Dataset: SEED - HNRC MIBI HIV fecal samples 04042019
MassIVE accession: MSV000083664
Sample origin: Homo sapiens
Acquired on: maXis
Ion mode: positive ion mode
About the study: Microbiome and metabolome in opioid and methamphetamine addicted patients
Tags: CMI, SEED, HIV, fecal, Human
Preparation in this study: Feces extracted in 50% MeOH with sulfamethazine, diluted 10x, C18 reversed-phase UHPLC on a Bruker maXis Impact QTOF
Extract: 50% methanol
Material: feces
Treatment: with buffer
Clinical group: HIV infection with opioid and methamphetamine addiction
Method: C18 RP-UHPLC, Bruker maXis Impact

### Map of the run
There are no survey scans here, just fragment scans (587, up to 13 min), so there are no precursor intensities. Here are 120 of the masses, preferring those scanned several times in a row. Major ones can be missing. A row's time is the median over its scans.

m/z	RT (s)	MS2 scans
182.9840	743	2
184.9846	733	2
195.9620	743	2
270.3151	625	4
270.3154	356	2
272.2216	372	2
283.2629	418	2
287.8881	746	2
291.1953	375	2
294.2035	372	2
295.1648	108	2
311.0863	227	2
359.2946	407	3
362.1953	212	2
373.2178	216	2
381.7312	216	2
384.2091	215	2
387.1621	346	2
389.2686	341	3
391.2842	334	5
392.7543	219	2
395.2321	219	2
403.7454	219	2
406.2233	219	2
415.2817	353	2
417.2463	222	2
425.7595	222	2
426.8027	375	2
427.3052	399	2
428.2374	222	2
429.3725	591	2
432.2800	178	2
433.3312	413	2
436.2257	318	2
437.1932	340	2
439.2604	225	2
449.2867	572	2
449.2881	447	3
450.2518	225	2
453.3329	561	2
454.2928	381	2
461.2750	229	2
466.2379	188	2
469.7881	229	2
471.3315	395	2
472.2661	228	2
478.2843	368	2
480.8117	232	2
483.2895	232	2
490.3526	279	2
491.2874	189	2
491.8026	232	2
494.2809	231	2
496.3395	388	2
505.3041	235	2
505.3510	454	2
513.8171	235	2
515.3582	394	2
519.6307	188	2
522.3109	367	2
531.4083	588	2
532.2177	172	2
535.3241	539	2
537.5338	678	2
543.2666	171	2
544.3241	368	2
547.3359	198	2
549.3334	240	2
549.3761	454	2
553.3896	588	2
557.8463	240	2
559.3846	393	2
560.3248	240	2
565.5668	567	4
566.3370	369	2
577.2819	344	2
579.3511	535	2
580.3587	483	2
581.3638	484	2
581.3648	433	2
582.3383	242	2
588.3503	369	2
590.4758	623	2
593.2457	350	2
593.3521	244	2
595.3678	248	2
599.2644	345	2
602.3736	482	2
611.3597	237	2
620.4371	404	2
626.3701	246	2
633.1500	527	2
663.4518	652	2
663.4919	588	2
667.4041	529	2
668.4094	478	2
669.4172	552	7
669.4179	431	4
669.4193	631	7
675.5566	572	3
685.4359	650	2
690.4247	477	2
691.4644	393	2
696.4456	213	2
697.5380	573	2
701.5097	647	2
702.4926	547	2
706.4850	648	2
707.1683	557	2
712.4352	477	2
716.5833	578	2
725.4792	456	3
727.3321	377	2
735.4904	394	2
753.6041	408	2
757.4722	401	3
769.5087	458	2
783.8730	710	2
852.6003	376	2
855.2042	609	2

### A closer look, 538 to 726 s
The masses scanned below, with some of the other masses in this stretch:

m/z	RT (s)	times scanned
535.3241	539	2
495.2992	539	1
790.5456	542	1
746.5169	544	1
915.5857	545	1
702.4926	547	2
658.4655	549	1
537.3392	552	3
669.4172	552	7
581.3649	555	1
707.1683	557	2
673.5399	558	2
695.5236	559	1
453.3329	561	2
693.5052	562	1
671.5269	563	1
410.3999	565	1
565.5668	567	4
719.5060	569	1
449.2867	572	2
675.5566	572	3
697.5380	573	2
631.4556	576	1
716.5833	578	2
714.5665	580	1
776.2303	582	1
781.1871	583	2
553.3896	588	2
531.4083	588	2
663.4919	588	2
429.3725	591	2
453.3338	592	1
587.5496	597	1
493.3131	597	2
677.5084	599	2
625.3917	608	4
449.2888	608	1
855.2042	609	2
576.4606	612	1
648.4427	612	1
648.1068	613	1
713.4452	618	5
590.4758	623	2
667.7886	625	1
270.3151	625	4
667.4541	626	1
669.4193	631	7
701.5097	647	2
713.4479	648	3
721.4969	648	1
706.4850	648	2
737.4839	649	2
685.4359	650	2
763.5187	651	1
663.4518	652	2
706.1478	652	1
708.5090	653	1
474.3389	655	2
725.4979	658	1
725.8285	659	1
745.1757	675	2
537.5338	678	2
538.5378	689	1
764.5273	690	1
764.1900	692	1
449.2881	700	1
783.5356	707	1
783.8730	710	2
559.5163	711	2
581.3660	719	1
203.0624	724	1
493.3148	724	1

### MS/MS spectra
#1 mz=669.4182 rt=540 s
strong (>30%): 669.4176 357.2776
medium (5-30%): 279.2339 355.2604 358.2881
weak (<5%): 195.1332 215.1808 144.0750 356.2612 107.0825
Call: Ion C34H62NaO11+, likely [M+Na]+ of C34H62O11; structure open. Likely class: Benzene and substituted derivatives. This ion alone may not settle the call.
Peak formulas, by exact mass: 669.4176 = precursor | 195.1332 = C10H20NaO2+

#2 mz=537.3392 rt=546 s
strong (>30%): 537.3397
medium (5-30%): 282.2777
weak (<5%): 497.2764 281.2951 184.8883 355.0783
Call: Best ion formula, uncertain: C28H50NaO8+. This ion alone may not settle the call.

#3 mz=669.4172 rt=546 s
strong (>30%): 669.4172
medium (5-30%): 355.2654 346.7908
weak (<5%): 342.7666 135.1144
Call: Composition C34H62NaO11+; not identified further. This ion alone may not settle the call.

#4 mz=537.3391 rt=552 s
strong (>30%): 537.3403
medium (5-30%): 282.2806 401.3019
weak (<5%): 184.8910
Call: Composition C28H50NaO8+; not identified further. This ion alone may not settle the call.

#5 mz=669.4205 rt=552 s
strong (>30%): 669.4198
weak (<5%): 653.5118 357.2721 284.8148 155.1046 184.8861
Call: Best ion formula, uncertain: C34H62NaO11+. This ion alone may not settle the call.

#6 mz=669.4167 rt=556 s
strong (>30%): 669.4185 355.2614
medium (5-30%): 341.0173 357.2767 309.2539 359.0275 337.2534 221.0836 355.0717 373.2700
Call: Best ion formula, uncertain: C34H62NaO11+. This ion alone may not settle the call.
Peak formulas, by exact mass: 669.4185 = precursor | 373.2700 = C22H38NaO3+ | 337.2534 = C24H33O+

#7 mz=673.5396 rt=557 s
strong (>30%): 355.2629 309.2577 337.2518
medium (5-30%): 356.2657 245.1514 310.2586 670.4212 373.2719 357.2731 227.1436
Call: Ion C42H73O6+, likely [M+H]+ of C42H72O6; structure open. Likely class: Steroids and steroid derivatives.
Ranked candidates for C42H72O6 [M+H]+: CCCCCCC(O)CCCCCCCCCCC(=O)OC1CCC2(C)C(CCC3C2CC(=O)C2(C)C(C(C)CCC(=O)O)CCC32)C1 (in silico), p=0.09 | CCCCCCCCC=CCCCCCCCC(=O)OC1CCC2(C)C(C1)CC(O)C1C2CC(O)C2(C)C(C(C)CCC(=O)O)CCC12, p=0.07 | not listed, p=0.84
Peak formulas, by exact mass: 373.2719 = C24H37O3+ | 355.2629 = C24H35O2+ | 337.2518 = C24H33O+ | 309.2577 = C23H33+ | 245.1514 = C16H21O2+ | 227.1436 = C16H19O+

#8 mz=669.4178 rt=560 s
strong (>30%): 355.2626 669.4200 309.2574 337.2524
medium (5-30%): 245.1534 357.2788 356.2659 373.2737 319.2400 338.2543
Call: Best ion formula, uncertain: C34H62NaO11+. This ion alone may not settle the call.
Peak formulas, by exact mass: 669.4200 = precursor | 357.2788 = C24H37O2+ | 355.2626 = C24H35O2+ | 337.2524 = C24H33O+ | 309.2574 = C23H33+ | 245.1534 = C16H21O2+

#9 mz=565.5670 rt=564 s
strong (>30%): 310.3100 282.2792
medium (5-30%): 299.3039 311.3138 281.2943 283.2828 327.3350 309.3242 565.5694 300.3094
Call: [M+H]+ of C36H72N2O2; probably N-[2-(hexadecanoylamino)ethyl]octadecanamide, CCCCCCCCCCCCCCCCCC(=O)NCCNC(=O)CCCCCCCCCCCCCCC or a near isomer. Likely class: Fatty Acyls.
Peak formulas, by exact mass: 565.5694 = precursor | 327.3350 = C20H43N2O+ | 310.3100 = C20H40NO+ | 309.3242 = C20H41N2+ | 299.3039 = C18H39N2O+ | 282.2792 = C18H36NO+ | 281.2943 = C18H37N2+

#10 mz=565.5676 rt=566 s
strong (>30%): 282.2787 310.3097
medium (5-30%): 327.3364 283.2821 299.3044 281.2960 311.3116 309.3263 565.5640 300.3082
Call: [M+H]+ of C36H72N2O2; probably N-[2-(hexadecanoylamino)ethyl]octadecanamide, CCCCCCCCCCCCCCCCCC(=O)NCCNC(=O)CCCCCCCCCCCCCCC or a near isomer. Likely class: Fatty Acyls.
Peak formulas, by exact mass: 565.5640 = precursor | 327.3364 = C20H43N2O+ | 310.3097 = C20H40NO+ | 309.3263 = C20H41N2+ | 299.3044 = C18H39N2O+ | 282.2787 = C18H36NO+ | 281.2960 = C18H37N2+

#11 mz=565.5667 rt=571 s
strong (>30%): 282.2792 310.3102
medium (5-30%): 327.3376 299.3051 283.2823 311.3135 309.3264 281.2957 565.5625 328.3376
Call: [M+H]+ of C36H72N2O2; probably N-[2-(hexadecanoylamino)ethyl]octadecanamide, CCCCCCCCCCCCCCCCCC(=O)NCCNC(=O)CCCCCCCCCCCCCCC or a near isomer. Likely class: Fatty Acyls.
Peak formulas, by exact mass: 565.5625 = precursor | 327.3376 = C20H43N2O+ | 310.3102 = C20H40NO+ | 309.3264 = C20H41N2+ | 299.3051 = C18H39N2O+ | 282.2792 = C18H36NO+ | 281.2957 = C18H37N2+

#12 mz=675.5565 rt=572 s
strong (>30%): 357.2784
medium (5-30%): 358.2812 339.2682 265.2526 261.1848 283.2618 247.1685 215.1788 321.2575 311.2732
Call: Composition C42H75O6+; not identified further. Likely class: Steroids and steroid derivatives.
Peak formulas, by exact mass: 357.2784 = C24H37O2+ | 339.2682 = C24H35O+ | 321.2575 = C24H33+ | 311.2732 = C23H35+ | 283.2618 = C18H35O2+ | 265.2526 = C18H33O+ | 261.1848 = C17H25O2+ | 247.1685 = C16H23O2+ | 215.1788 = C16H23+

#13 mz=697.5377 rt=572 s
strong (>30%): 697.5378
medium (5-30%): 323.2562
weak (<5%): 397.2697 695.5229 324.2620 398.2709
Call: Ion C42H74NaO6+, likely [M+Na]+ of C42H74O6; structure open. Likely class: Steroids and steroid derivatives.
Ranked candidates for C42H74O6 [M+Na]+: CCCCCCC(O)CCCCCCCCCCC(=O)OC1CCC2(C)C(CCC3C2CC(O)C2(C)C(C(C)CCC(=O)O)CCC32)C1 (in silico), p=0.14 | CCCCCCC(O)CCCCCCCCCCC(=O)OC1CCC2(C)C(C1)CC(O)C1C2CCC2(C)C(C(C)CCC(=O)O)CCC12 (in silico), p=0.04 | not listed, p=0.82
Peak formulas, by exact mass: 697.5378 = precursor | 397.2697 = C24H38NaO3+

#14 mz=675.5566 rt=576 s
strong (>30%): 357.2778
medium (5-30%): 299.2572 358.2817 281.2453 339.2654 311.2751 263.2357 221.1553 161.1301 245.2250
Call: Comes out with scan 13, and together they fit one molecule, C42H74O6, as [M+Na]+ there and [M+H]+ here. The ion is then C42H75O6+.
Ranked candidates for C42H74O6 [M+H]+: CCCCCCC(O)CCCCCCCCCCC(=O)OC1CCC2(C)C(C1)CC(O)C1C2CCC2(C)C(C(C)CCC(=O)O)CCC12 (in silico), p=0.11 | CCCCCCCCCCCCCCCCCC(=O)OC1CCC2(C)C(C1)CC(O)C1C2CC(O)C2(C)C(C(C)CCC(=O)O)CCC12, p=0.04 | not listed, p=0.85
Peak formulas, by exact mass: 357.2778 = C24H37O2+ | 339.2654 = C24H35O+ | 299.2572 = C18H35O3+ | 281.2453 = C18H33O2+ | 263.2357 = C18H31O+ | 245.2250 = C18H29+

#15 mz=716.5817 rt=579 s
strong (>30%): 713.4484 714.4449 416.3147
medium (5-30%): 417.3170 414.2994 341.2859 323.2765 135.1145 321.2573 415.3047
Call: Best ion formula, uncertain: C44H78NO6+. A better scan would help confirm this.

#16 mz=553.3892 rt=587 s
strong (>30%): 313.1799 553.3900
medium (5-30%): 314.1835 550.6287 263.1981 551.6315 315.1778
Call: Ion C30H58NaO5S+, likely [M+Na]+ of C30H58O5S; structure open.
Ranked candidates for C30H58O5S [M+Na]+: Didodecyl 3,3'-sulphinylbispropionate, CCCCCCCCCCCCOC(=O)CC[S+]([O-])CCC(=O)OCCCCCCCCCCCC, p=0.37 | not listed, p=0.63

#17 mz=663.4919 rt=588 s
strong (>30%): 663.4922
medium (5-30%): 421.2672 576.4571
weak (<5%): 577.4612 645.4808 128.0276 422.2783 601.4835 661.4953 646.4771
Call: [M+Na]+ of C36H68N2O7; a weak lead is Topostin D (D640), CCCCCCCCCCCCCC(CC(=O)NCC(=O)NC(CO)C(=O)O)OC(=O)CCCCCCCCCCCC(C)C or something close to it.
Peak formulas, by exact mass: 663.4922 = precursor | 645.4808 = C36H66N2NaO6+ | 601.4835 = C35H66N2NaO4+ | 421.2672 = C21H38N2NaO5+

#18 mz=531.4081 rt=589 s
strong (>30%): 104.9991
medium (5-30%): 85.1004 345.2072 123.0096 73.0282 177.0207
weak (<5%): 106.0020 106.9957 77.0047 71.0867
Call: Elutes with scan 16, and the two masses fit one molecule, C30H58O5S, as [M+Na]+ there and [M+H]+ here. That would make the ion C30H59O5S+.
Ranked candidates for C30H58O5S [M+H]+: Didodecyl 3,3'-sulphinylbispropionate, CCCCCCCCCCCCOC(=O)CC[S+]([O-])CCC(=O)OCCCCCCCCCCCC, p=0.44 | CCCCCCCCCCCCOC(=O)CCSCCC(=O)OCCCCCCC(O)CCCCC, p=0.04 | CCCCCCCCCCCCOC(=O)CCSCC(O)C(=O)OCCCCCCCCCCCC, p=0.03 | CCCCCCCCCCCCOC(=O)CCSCCC(=O)OCCCCCCCCCCCCO (in silico), p=0.03 | not listed, p=0.46
Peak formulas, by exact mass: 345.2072 = C18H33O4S+ | 177.0207 = C6H9O4S+ | 123.0096 = C3H7O3S+ | 104.9991 = C3H5O2S+ | 85.1004 = C6H13+ | 77.0047 = C2H5OS+ | 73.0282 = C3H5O2+

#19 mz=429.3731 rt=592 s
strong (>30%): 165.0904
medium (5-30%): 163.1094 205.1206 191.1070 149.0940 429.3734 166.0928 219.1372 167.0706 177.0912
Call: Composition C29H49O2+; not identified further.
Ranked candidates: Cc1c(C)c2c(c(C)c1O)C=CC(C)(CCCC(C)CCCC(C)CCCC(C)C)O2 as [M+H]+, p=0.12 | Tocopherylquinone, CC1=C(C)C(=O)C(CCC(C)(O)CCCC(C)CCCC(C)CCCC(C)C)=C(C)C1=O as [M+H-H2O]+, p=0.09 | Cc1c(C)c2c(c(C)c1O)CCC(C)(CCCC(C)CCCC(C)CCCC(C)(C)O)O2 as [M+H-H2O]+, p=0.04 | 13-hydroxy-alpha-tocopherol, Cc1c(C)c2c(c(C)c1O)CCC(C)(CCCC(C)CCCC(C)CCCC(C)CO)O2 as [M+H-H2O]+, p=0.03 | not listed, p=0.72
Peak formulas, by exact mass: 429.3734 = precursor | 219.1372 = C14H19O2+ | 205.1206 = C13H17O2+ | 191.1070 = C12H15O2+ | 177.0912 = C11H13O2+ | 165.0904 = C10H13O2+ | 149.0940 = C10H13O+

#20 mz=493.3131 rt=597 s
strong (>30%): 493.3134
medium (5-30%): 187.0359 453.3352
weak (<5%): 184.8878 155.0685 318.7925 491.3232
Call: Tentatively CC(C)(C)CC(C)(C)c1ccc(OCCOCCOCCOCCOCCOCCO)cc1 (C26H46O7, [M+Na]+). This ion alone may not settle the call.
Peak formulas, by exact mass: 493.3134 = precursor | 155.0685 = C8H11O3+

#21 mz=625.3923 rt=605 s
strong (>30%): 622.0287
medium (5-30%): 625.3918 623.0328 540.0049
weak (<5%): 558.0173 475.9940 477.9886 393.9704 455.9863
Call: Best ion formula, uncertain: C32H58NaO10+. This ion alone may not settle the call. Some main peaks are unassigned, so the spectrum may be mixed.

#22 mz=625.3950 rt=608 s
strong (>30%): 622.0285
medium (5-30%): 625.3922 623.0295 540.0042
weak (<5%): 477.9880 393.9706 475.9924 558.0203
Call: Best ion formula, uncertain: C34H57O10+. This spectrum alone may not be enough to confirm it. Some main peaks are unassigned, so the spectrum may be mixed.

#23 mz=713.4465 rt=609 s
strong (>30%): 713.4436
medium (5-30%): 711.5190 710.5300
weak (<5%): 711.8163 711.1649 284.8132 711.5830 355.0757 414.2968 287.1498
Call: Best ion formula, uncertain: C36H66NaO12+. This ion alone may not settle the call.

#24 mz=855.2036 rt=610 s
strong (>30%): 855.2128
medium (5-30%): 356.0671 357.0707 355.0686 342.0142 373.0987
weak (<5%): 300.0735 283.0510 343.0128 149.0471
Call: Reads as siloxane background ion. A better scan would help confirm this.

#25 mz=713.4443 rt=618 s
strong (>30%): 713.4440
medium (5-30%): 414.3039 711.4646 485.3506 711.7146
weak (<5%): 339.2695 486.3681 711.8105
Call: Best ion formula, uncertain: C36H66NaO12+. This ion alone may not settle the call.

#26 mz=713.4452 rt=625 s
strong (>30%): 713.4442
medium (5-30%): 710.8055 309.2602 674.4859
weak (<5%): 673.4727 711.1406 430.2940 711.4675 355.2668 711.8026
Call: Best ion formula, uncertain: C36H66NaO12+. This ion alone may not settle the call.

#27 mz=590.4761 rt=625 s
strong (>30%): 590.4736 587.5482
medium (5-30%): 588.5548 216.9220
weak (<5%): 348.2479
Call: Best ion formula, uncertain: C34H65NNaO5+.

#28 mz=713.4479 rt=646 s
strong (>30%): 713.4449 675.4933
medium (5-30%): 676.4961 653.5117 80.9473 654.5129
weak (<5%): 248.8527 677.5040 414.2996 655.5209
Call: Best ion formula, uncertain: C37H62N4NaO8+. A better scan would help confirm this.

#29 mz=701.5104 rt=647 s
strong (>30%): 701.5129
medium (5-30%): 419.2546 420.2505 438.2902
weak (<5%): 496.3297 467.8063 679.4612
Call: Best ion formula, uncertain: C44H70NaO5+. A better scan would help confirm this.

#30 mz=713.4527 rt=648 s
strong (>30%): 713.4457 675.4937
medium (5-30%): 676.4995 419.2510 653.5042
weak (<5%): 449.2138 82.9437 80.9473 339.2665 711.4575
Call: Best ion formula, uncertain: C37H62N4NaO8+. A better scan would help confirm this.

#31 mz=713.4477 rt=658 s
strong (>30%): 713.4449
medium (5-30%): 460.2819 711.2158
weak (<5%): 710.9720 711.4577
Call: Best ion formula, uncertain: C37H62N4NaO8+. A better scan would help confirm this.

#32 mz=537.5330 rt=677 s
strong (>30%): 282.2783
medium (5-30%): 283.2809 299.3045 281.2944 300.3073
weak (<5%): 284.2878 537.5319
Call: [M+H]+ of C34H68N2O2; a weak lead is N-[2-(hexadecanoylamino)ethyl]hexadecanamide, CCCCCCCCCCCCCCCC(=O)NCCNC(=O)CCCCCCCCCCCCCCC or something close to it. Likely class: Fatty Acyls.
Peak formulas, by exact mass: 537.5319 = precursor | 299.3045 = C18H39N2O+ | 282.2783 = C18H36NO+ | 281.2944 = C18H37N2+

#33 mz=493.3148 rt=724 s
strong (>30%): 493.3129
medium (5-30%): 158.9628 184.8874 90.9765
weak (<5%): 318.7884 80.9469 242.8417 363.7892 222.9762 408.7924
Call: Best ion formula, uncertain: C26H46NaO7+. This ion alone may not settle the call.

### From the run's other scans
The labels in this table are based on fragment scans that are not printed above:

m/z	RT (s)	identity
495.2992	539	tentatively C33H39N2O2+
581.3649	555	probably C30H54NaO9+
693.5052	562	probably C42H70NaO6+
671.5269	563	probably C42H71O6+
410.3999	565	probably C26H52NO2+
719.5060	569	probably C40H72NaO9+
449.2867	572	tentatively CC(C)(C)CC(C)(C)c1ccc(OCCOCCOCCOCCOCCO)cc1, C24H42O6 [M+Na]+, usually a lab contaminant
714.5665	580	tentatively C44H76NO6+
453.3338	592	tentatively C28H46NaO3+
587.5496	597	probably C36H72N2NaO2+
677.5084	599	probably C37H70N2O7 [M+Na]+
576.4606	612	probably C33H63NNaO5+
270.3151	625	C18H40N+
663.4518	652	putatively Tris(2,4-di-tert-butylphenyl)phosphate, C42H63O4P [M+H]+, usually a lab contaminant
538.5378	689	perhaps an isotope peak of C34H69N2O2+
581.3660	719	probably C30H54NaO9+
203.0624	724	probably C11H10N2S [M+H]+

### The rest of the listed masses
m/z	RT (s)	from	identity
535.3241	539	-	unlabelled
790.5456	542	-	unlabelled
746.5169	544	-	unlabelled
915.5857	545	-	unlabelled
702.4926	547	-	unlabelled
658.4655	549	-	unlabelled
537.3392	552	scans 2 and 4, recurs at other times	tentatively C28H50NaO8+ (perhaps background, or a peak's tail)
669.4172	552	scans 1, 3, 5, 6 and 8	probably C34H62O11 [M+Na]+
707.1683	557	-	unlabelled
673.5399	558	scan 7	probably C42H72O6 [M+H]+
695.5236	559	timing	probably [M+Na]+ of the molecule that gives 673.5399 (C42H72O6)
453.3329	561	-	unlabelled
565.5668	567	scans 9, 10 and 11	likely N-[2-(hexadecanoylamino)ethyl]octadecanamide or an isomer, C36H72N2O2 [M+H]+, usually a lab contaminant
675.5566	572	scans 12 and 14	probably C42H74O6 [M+H]+
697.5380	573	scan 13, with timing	probably [M+Na]+ of the molecule that gives 675.5566 (C42H74O6)
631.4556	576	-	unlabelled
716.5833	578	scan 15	tentatively C44H78NO6+
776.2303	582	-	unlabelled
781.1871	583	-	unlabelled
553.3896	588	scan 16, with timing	probably [M+Na]+ of the molecule that gives 531.4083 (C30H58O5S)
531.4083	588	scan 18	probably C30H58O5S [M+H]+
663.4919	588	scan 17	tentatively Topostin D (D640) or an isomer, C36H68N2O7 [M+Na]+
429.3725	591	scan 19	C29H49O2+
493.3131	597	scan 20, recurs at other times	tentatively CC(C)(C)CC(C)(C)c1ccc(OCCOCCOCCOCCOCCOCCO)cc1, C26H46O7 [M+Na]+, usually a lab contaminant (perhaps background, or a peak's tail)
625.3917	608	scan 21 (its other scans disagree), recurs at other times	tentatively C32H58NaO10+ (the spectrum may be mixed) (perhaps background, or a peak's tail)
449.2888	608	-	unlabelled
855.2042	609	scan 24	probably a siloxane background ion
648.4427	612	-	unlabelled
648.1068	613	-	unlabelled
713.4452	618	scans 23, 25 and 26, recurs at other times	tentatively C36H66NaO12+ (perhaps background, or a peak's tail)
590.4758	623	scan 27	tentatively C34H65NNaO5+
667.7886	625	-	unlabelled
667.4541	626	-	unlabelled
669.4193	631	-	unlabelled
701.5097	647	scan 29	tentatively C44H70NaO5+
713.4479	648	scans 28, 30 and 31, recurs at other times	tentatively C37H62N4NaO8+ (perhaps background, or a peak's tail)
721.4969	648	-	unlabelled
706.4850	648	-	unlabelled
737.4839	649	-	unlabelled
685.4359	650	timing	probably [M+Na]+ of the molecule that gives 663.4518 (putatively Tris(2,4-di-tert-butylphenyl)phosphate), usually a lab contaminant
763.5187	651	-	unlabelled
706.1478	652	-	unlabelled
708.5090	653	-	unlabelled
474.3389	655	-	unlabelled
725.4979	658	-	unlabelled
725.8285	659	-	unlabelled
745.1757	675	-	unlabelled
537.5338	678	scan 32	tentatively N-[2-(hexadecanoylamino)ethyl]hexadecanamide or an isomer, C34H68N2O2 [M+H]+, usually a lab contaminant
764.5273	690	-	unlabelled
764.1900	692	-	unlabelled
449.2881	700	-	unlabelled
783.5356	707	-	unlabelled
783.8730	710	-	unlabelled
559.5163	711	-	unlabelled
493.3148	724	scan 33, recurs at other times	tentatively C26H46NaO7+ (perhaps background, or a peak's tail)

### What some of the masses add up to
- At 558 s, 2 masses probably come from one molecule, C42H72O6: 673.5399 [M+H]+ and 695.5236 [M+Na]+.
- At 572 s, 2 masses probably come from one molecule, C42H74O6: 675.5566 [M+H]+ and 697.5380 [M+Na]+.
- At 588 s, 2 masses probably come from one molecule, C30H58O5S: 531.4083 [M+H]+ and 553.3896 [M+Na]+.
- At 652 s, 2 masses probably come from one molecule, putatively Tris(2,4-di-tert-butylphenyl)phosphate (C42H63O4P), usually a lab contaminant: 663.4518 [M+H]+ and 685.4359 [M+Na]+.